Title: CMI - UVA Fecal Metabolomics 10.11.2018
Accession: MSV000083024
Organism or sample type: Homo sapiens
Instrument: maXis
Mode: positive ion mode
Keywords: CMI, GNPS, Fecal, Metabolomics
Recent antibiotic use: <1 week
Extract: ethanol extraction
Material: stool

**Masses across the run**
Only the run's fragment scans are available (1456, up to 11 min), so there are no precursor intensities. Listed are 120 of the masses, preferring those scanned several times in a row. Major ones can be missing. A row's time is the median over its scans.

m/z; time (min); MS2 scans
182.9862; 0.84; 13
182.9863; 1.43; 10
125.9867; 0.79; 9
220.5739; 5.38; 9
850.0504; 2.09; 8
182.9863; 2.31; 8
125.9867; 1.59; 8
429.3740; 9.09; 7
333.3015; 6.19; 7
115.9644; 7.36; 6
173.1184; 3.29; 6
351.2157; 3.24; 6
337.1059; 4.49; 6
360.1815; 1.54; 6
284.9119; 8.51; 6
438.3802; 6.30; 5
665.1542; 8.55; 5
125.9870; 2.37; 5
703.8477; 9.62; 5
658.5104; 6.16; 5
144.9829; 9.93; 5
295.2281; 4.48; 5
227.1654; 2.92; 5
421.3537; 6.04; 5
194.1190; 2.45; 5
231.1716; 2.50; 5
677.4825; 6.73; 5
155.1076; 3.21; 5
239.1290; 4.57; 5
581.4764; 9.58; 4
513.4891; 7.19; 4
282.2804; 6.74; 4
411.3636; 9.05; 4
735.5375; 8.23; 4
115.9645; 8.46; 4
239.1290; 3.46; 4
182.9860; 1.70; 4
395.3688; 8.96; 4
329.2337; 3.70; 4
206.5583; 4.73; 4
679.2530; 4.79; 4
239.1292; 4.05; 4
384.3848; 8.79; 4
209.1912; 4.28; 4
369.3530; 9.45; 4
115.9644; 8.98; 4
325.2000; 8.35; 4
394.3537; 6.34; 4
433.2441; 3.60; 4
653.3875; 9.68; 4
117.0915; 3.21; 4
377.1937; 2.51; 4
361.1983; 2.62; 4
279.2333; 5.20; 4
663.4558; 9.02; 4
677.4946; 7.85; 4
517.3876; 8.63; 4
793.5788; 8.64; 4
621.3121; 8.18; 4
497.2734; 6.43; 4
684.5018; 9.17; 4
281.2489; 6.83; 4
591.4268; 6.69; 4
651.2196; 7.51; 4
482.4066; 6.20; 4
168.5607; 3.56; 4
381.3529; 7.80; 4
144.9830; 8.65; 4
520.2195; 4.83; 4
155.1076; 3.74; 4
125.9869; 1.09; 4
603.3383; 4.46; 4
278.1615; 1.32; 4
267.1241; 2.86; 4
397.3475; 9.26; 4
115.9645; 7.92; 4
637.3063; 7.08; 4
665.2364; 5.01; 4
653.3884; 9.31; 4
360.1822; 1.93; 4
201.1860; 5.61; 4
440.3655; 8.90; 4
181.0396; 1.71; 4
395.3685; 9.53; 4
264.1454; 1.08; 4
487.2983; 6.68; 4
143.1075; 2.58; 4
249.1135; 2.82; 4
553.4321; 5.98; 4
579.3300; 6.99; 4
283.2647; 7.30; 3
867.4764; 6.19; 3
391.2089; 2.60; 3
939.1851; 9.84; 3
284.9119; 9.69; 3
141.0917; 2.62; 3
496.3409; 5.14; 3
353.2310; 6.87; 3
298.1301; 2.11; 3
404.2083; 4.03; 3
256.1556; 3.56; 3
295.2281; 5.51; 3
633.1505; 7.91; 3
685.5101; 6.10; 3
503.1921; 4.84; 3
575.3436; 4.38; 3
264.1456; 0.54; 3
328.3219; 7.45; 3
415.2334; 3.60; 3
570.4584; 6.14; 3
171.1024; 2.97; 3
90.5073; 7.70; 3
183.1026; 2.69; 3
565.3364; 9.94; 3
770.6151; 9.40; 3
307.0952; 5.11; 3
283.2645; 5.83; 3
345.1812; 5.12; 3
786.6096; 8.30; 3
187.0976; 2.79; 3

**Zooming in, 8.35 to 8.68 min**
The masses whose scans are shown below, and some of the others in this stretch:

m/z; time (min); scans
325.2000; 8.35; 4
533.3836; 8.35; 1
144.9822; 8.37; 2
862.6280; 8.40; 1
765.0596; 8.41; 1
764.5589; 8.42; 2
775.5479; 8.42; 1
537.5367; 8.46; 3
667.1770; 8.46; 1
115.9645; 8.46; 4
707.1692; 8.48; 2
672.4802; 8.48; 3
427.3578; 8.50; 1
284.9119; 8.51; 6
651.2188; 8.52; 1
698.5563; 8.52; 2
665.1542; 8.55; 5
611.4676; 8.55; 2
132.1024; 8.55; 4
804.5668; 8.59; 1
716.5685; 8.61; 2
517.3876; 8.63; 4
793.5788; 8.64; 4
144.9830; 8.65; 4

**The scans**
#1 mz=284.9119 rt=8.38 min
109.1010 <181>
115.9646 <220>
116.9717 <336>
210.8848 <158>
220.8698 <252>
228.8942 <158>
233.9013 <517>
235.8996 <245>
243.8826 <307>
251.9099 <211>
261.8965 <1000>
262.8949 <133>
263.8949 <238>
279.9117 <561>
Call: Likely inorganic or metal-containing ion. A better scan would help confirm this. Estimated probability 0.78.

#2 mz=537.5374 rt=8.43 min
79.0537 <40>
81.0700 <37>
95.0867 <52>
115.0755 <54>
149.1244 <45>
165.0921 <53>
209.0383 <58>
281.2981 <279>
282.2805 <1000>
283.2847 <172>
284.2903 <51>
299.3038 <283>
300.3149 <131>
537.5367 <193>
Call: [M+H]+ of C34H68N2O2; a weak lead is N-[2-(hexadecanoylamino)ethyl]hexadecanamide, CCCCCCCCCCCCCCCC(=O)NCCNC(=O)CCCCCCCCCCCCCCC or something close to it. Estimated probability 0.63. Class: Fatty Acyls.
Fragment ions: 95.0867 C7H11+; 115.0755 C6H11O2+; 165.0921 C10H13O2+; 282.2805 C18H36NO+; 537.5367 C34H69N2O2+ (precursor)

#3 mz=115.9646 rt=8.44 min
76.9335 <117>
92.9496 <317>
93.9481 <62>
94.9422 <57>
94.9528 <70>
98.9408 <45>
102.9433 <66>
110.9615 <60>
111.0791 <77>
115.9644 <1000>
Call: Likely inorganic or metal-containing ion. A better scan would help confirm this. Estimated probability 0.71.

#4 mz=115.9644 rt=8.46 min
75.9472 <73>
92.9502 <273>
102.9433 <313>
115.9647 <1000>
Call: Likely inorganic or metal-containing ion. A better scan would help confirm this. Estimated probability 0.71.

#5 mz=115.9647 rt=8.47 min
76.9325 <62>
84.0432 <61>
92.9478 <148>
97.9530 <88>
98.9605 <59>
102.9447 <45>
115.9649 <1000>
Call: Likely inorganic or metal-containing ion. Estimated probability 0.80.

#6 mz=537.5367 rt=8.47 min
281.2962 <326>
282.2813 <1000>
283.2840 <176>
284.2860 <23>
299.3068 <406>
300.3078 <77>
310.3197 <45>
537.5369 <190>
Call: [M+H]+ of C34H68N2O2; a weak lead is N-[2-(hexadecanoylamino)ethyl]hexadecanamide, CCCCCCCCCCCCCCCC(=O)NCCNC(=O)CCCCCCCCCCCCCCC or something close to it. Estimated probability 0.66. Class: Fatty Acyls.
Fragment ions: 281.2962 C18H37N2+; 282.2813 C18H36NO+; 299.3068 C18H39N2O+; 537.5369 C34H69N2O2+ (precursor)

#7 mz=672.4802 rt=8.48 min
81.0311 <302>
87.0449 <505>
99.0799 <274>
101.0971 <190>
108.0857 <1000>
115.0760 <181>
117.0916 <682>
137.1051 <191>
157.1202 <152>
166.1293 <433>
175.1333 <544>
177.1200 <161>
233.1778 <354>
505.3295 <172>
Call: Fragments with one fitting formula: 101.0971 C6H13O+, 87.0449 C4H7O2+.

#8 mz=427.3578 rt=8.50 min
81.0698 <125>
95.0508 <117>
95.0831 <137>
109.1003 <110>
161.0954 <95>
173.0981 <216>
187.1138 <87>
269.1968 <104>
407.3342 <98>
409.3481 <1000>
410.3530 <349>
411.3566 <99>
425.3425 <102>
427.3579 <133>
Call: C29H47O2+; most likely C29H46O2 as [M+H]+. No structure assigned. Estimated probability 0.84. Class: Steroids and steroid derivatives.
Fragment ions: 81.0698 C6H9+; 109.1003 C8H13+; 161.0954 C11H13O+; 409.3481 C29H45O+ (H2O lost); 427.3579 C29H47O2+ (precursor)

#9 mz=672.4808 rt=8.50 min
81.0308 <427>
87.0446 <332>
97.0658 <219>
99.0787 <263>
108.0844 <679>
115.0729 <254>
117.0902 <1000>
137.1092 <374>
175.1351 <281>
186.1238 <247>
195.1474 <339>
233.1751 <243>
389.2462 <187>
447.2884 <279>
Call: Fragments with one fitting formula: 97.0658 C6H9O+, 87.0446 C4H7O2+.

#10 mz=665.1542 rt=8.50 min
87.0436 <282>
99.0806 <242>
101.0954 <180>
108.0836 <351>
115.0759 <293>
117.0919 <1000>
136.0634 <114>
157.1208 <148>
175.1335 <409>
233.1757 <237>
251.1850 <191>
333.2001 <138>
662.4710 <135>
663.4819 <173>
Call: Fragments with one fitting formula: 117.0919 C6H13O2+, 87.0436 C4H7O2+.

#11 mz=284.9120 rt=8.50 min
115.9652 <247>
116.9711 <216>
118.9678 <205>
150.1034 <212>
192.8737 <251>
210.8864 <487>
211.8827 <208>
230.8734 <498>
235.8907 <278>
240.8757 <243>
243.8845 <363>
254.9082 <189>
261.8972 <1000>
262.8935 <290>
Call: Likely inorganic or metal-containing ion. A better scan would help confirm this. Estimated probability 0.78.

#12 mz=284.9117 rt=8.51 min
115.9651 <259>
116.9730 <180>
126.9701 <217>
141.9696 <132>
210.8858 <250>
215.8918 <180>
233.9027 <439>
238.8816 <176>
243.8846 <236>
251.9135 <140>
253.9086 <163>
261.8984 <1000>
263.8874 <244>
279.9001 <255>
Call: Likely inorganic or metal-containing ion. A better scan would help confirm this. Estimated probability 0.78.

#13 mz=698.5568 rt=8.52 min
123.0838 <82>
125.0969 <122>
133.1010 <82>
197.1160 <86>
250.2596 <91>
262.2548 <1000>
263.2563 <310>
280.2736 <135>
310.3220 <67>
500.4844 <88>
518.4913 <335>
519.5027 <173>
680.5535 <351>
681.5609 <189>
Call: A weak lead: HexCer 34:2;O2, C40H75NO8, [M+H]+. A better scan would help confirm this. Estimated probability 0.51.
Fragment ions: 125.0969 C8H13O+; 133.1010 C10H13+; 262.2548 C18H32N+; 500.4844 C34H62NO+ (C6H14O7 lost); 518.4913 C34H64NO2+ (C6H12O6 lost)

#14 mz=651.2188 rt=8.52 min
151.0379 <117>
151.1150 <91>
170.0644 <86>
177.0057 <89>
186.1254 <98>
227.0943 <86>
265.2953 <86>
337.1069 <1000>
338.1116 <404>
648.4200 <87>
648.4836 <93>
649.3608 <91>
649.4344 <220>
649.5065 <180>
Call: Best ion formula, uncertain: C36H36NaO10+. A better scan would help confirm this. Estimated probability 0.81.
Fragment ions: 151.0379 C6H8NaO3+

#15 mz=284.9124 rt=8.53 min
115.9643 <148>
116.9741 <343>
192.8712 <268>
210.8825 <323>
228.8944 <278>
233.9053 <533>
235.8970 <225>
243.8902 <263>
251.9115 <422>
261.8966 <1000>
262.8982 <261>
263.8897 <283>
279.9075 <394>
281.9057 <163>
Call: Likely inorganic or metal-containing ion. Estimated probability 0.80.

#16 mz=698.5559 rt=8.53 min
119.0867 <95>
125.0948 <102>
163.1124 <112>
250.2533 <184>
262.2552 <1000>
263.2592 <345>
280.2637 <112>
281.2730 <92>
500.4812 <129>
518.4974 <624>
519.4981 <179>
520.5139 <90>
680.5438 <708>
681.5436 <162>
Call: A weak lead: HexCer 34:2;O2, C40H75NO8, [M+H]+. Estimated probability 0.55.
Fragment ions: 119.0867 C9H11+; 163.1124 C11H15O+; 250.2533 C17H32N+; 262.2552 C18H32N+; 280.2637 C18H34NO+; 500.4812 C34H62NO+ (C6H14O7 lost); 518.4974 C34H64NO2+ (C6H12O6 lost); 680.5438 C40H74NO7+ (H2O lost)

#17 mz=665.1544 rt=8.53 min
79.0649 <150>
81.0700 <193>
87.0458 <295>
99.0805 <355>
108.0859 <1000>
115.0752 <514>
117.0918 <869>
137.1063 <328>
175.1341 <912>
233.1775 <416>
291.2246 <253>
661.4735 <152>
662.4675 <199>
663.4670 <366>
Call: Fragments with one fitting formula: 117.0918 C6H13O2+, 81.0700 C6H9+.

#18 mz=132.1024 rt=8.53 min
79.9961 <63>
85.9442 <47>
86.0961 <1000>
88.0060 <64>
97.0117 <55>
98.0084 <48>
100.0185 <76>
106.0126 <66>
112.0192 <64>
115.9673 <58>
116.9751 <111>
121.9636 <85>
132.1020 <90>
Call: [M+H]+ of C6H13NO2; a weak lead is Leucine, CC(C)CC(N)C(=O)O or something close to it. Estimated probability 0.66. Class: Carboxylic acids and derivatives.
Fragment ions: 86.0961 C5H12N+ (CH2O2 lost); 132.1020 C6H14NO2+ (precursor)

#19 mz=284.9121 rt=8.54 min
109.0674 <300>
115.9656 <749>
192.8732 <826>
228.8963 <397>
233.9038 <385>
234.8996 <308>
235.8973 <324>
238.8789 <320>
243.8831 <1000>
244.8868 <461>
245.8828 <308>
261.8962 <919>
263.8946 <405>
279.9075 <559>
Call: Likely inorganic or metal-containing ion. A better scan would help confirm this. Estimated probability 0.78.

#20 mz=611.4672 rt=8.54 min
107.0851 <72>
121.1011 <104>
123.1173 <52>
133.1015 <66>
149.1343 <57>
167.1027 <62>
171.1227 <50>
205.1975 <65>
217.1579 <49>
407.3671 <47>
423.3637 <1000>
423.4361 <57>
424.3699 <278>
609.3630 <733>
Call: Best ion formula, uncertain: C39H63O5+. Estimated probability 0.59.
Fragment ions: 107.0851 C8H11+; 121.1011 C9H13+; 123.1173 C9H15+; 133.1015 C10H13+; 217.1579 C15H21O+; 407.3671 C30H47+; 423.3637 C30H47O+ (C9H16O4 lost)

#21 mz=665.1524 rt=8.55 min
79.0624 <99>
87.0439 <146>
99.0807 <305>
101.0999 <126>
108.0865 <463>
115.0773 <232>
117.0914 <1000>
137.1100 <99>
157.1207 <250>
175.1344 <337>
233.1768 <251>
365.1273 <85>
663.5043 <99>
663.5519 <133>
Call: Fragments with one fitting formula: 87.0439 C4H7O2+.

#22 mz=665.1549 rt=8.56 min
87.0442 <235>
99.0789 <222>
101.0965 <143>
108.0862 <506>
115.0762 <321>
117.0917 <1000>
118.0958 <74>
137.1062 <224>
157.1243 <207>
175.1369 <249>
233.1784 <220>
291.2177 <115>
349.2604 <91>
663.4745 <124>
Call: Fragments with one fitting formula: 115.0762 C6H11O2+, 87.0442 C4H7O2+.

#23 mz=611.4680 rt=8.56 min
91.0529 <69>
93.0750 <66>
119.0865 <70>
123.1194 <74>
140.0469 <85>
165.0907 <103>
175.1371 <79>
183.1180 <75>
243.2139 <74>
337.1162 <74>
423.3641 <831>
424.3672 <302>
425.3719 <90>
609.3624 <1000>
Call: Best ion formula, uncertain: C39H63O5+.

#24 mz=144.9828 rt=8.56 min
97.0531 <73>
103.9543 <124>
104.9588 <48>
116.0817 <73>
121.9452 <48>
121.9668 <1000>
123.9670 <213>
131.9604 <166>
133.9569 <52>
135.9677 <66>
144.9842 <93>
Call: Likely inorganic or metal-containing ion. Estimated probability 0.80.

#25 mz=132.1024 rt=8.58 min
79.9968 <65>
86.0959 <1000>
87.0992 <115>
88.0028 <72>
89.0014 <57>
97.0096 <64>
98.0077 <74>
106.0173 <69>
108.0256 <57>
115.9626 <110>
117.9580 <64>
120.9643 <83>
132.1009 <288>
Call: [M+H]+ of C6H13NO2; a weak lead is Leucine, CC(C)CC(N)C(=O)O or something close to it. Estimated probability 0.52. Class: Carboxylic acids and derivatives.
Fragment ions: 86.0959 C5H12N+ (CH2O2 lost); 132.1009 C6H14NO2+ (precursor)

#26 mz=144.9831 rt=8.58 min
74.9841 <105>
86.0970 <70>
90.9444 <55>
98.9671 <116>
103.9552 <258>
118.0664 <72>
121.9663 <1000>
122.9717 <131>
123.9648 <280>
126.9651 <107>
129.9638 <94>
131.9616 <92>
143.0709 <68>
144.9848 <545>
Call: Likely inorganic or metal-containing ion. Estimated probability 0.80.

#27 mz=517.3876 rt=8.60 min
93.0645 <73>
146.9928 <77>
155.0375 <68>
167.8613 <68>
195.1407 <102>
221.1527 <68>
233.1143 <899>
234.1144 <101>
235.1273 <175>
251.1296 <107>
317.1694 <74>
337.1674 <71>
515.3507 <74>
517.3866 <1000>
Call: Unassigned.

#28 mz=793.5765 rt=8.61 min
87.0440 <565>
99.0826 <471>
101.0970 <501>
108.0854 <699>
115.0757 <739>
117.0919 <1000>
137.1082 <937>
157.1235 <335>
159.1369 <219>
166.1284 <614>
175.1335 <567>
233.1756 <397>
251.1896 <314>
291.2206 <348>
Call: Fragments with one fitting formula: 157.1235 C9H17O2+, 137.1082 C8H13N2+, 117.0919 C6H13O2+, 101.0970 C6H13O+, 87.0440 C4H7O2+.

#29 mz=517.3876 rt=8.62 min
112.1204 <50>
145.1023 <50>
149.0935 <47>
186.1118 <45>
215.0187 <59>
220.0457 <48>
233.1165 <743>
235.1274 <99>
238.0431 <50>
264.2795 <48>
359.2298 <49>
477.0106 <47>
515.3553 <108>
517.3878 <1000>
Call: Fragments with one fitting formula: 145.1023 C11H13+.

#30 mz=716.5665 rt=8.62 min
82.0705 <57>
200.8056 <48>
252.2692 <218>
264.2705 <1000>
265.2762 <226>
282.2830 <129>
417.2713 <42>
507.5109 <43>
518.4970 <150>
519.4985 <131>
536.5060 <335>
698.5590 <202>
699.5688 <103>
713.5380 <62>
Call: C40H78NO9+; most likely C40H77NO9 as [M+H]+. No structure assigned. Estimated probability 0.95. Class: Sphingolipids.
Fragment ions: 252.2692 C17H34N+; 264.2705 C18H34N+; 507.5109 C34H67O2+; 518.4970 C34H64NO2+ (C6H14O7 lost); 536.5060 C34H66NO3+ (C6H12O6 lost); 698.5590 C40H76NO8+ (H2O lost)

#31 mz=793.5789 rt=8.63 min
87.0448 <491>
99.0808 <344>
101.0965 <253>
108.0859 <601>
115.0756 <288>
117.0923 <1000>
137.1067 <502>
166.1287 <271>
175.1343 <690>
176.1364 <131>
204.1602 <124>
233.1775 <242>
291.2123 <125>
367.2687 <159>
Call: Fragments with one fitting formula: 117.0923 C6H13O2+, 87.0448 C4H7O2+.

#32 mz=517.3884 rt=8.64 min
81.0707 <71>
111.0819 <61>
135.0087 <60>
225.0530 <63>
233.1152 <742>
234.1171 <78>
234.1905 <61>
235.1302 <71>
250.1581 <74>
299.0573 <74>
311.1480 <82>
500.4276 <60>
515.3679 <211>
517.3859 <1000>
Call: Fragments with one fitting formula: 81.0707 C6H9+.

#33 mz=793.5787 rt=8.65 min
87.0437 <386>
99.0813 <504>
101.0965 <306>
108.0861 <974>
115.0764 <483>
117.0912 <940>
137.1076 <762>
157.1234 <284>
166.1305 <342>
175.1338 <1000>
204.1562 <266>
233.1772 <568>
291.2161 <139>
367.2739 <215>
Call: Fragments with one fitting formula: 157.1234 C9H17O2+, 137.1076 C8H13N2+, 115.0764 C6H11O2+, 99.0813 C6H11O+, 87.0437 C4H7O2+.

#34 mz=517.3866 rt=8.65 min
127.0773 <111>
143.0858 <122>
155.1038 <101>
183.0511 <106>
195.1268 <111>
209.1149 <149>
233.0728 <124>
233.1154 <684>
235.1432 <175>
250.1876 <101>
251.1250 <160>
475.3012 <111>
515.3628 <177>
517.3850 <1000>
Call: Fragments with one fitting formula: 143.0858 C11H11+.

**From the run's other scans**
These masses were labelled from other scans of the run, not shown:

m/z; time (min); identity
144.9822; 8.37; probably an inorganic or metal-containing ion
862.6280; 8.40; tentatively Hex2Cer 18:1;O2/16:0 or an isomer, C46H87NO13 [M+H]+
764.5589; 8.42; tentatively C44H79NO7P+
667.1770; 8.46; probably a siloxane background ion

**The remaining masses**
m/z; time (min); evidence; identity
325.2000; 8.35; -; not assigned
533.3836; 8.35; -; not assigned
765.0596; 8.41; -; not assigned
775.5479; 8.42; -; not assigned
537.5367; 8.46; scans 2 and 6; tentatively N-[2-(hexadecanoylamino)ethyl]hexadecanamide or an isomer, C34H68N2O2 [M+H]+, usually a lab contaminant
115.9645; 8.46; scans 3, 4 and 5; probably an inorganic or metal-containing ion
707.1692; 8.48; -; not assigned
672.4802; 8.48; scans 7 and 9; not assigned
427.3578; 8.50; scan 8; probably C29H46O2 [M+H]+
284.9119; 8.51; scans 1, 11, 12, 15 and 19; probably an inorganic or metal-containing ion
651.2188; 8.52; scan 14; tentatively C36H36NaO10+
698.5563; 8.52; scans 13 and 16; tentatively HexCer 34:2;O2, C40H75NO8 [M+H]+
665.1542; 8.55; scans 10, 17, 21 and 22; not assigned
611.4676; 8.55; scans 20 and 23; tentatively C39H63O5+
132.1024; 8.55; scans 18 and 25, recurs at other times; tentatively Leucine or an isomer, C6H13NO2 [M+H]+ (perhaps background, or a peak's tail)
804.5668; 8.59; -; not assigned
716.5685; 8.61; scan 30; probably C40H77NO9 [M+H]+
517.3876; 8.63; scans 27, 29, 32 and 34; not assigned
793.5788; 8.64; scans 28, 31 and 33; not assigned
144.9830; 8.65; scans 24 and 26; probably an inorganic or metal-containing ion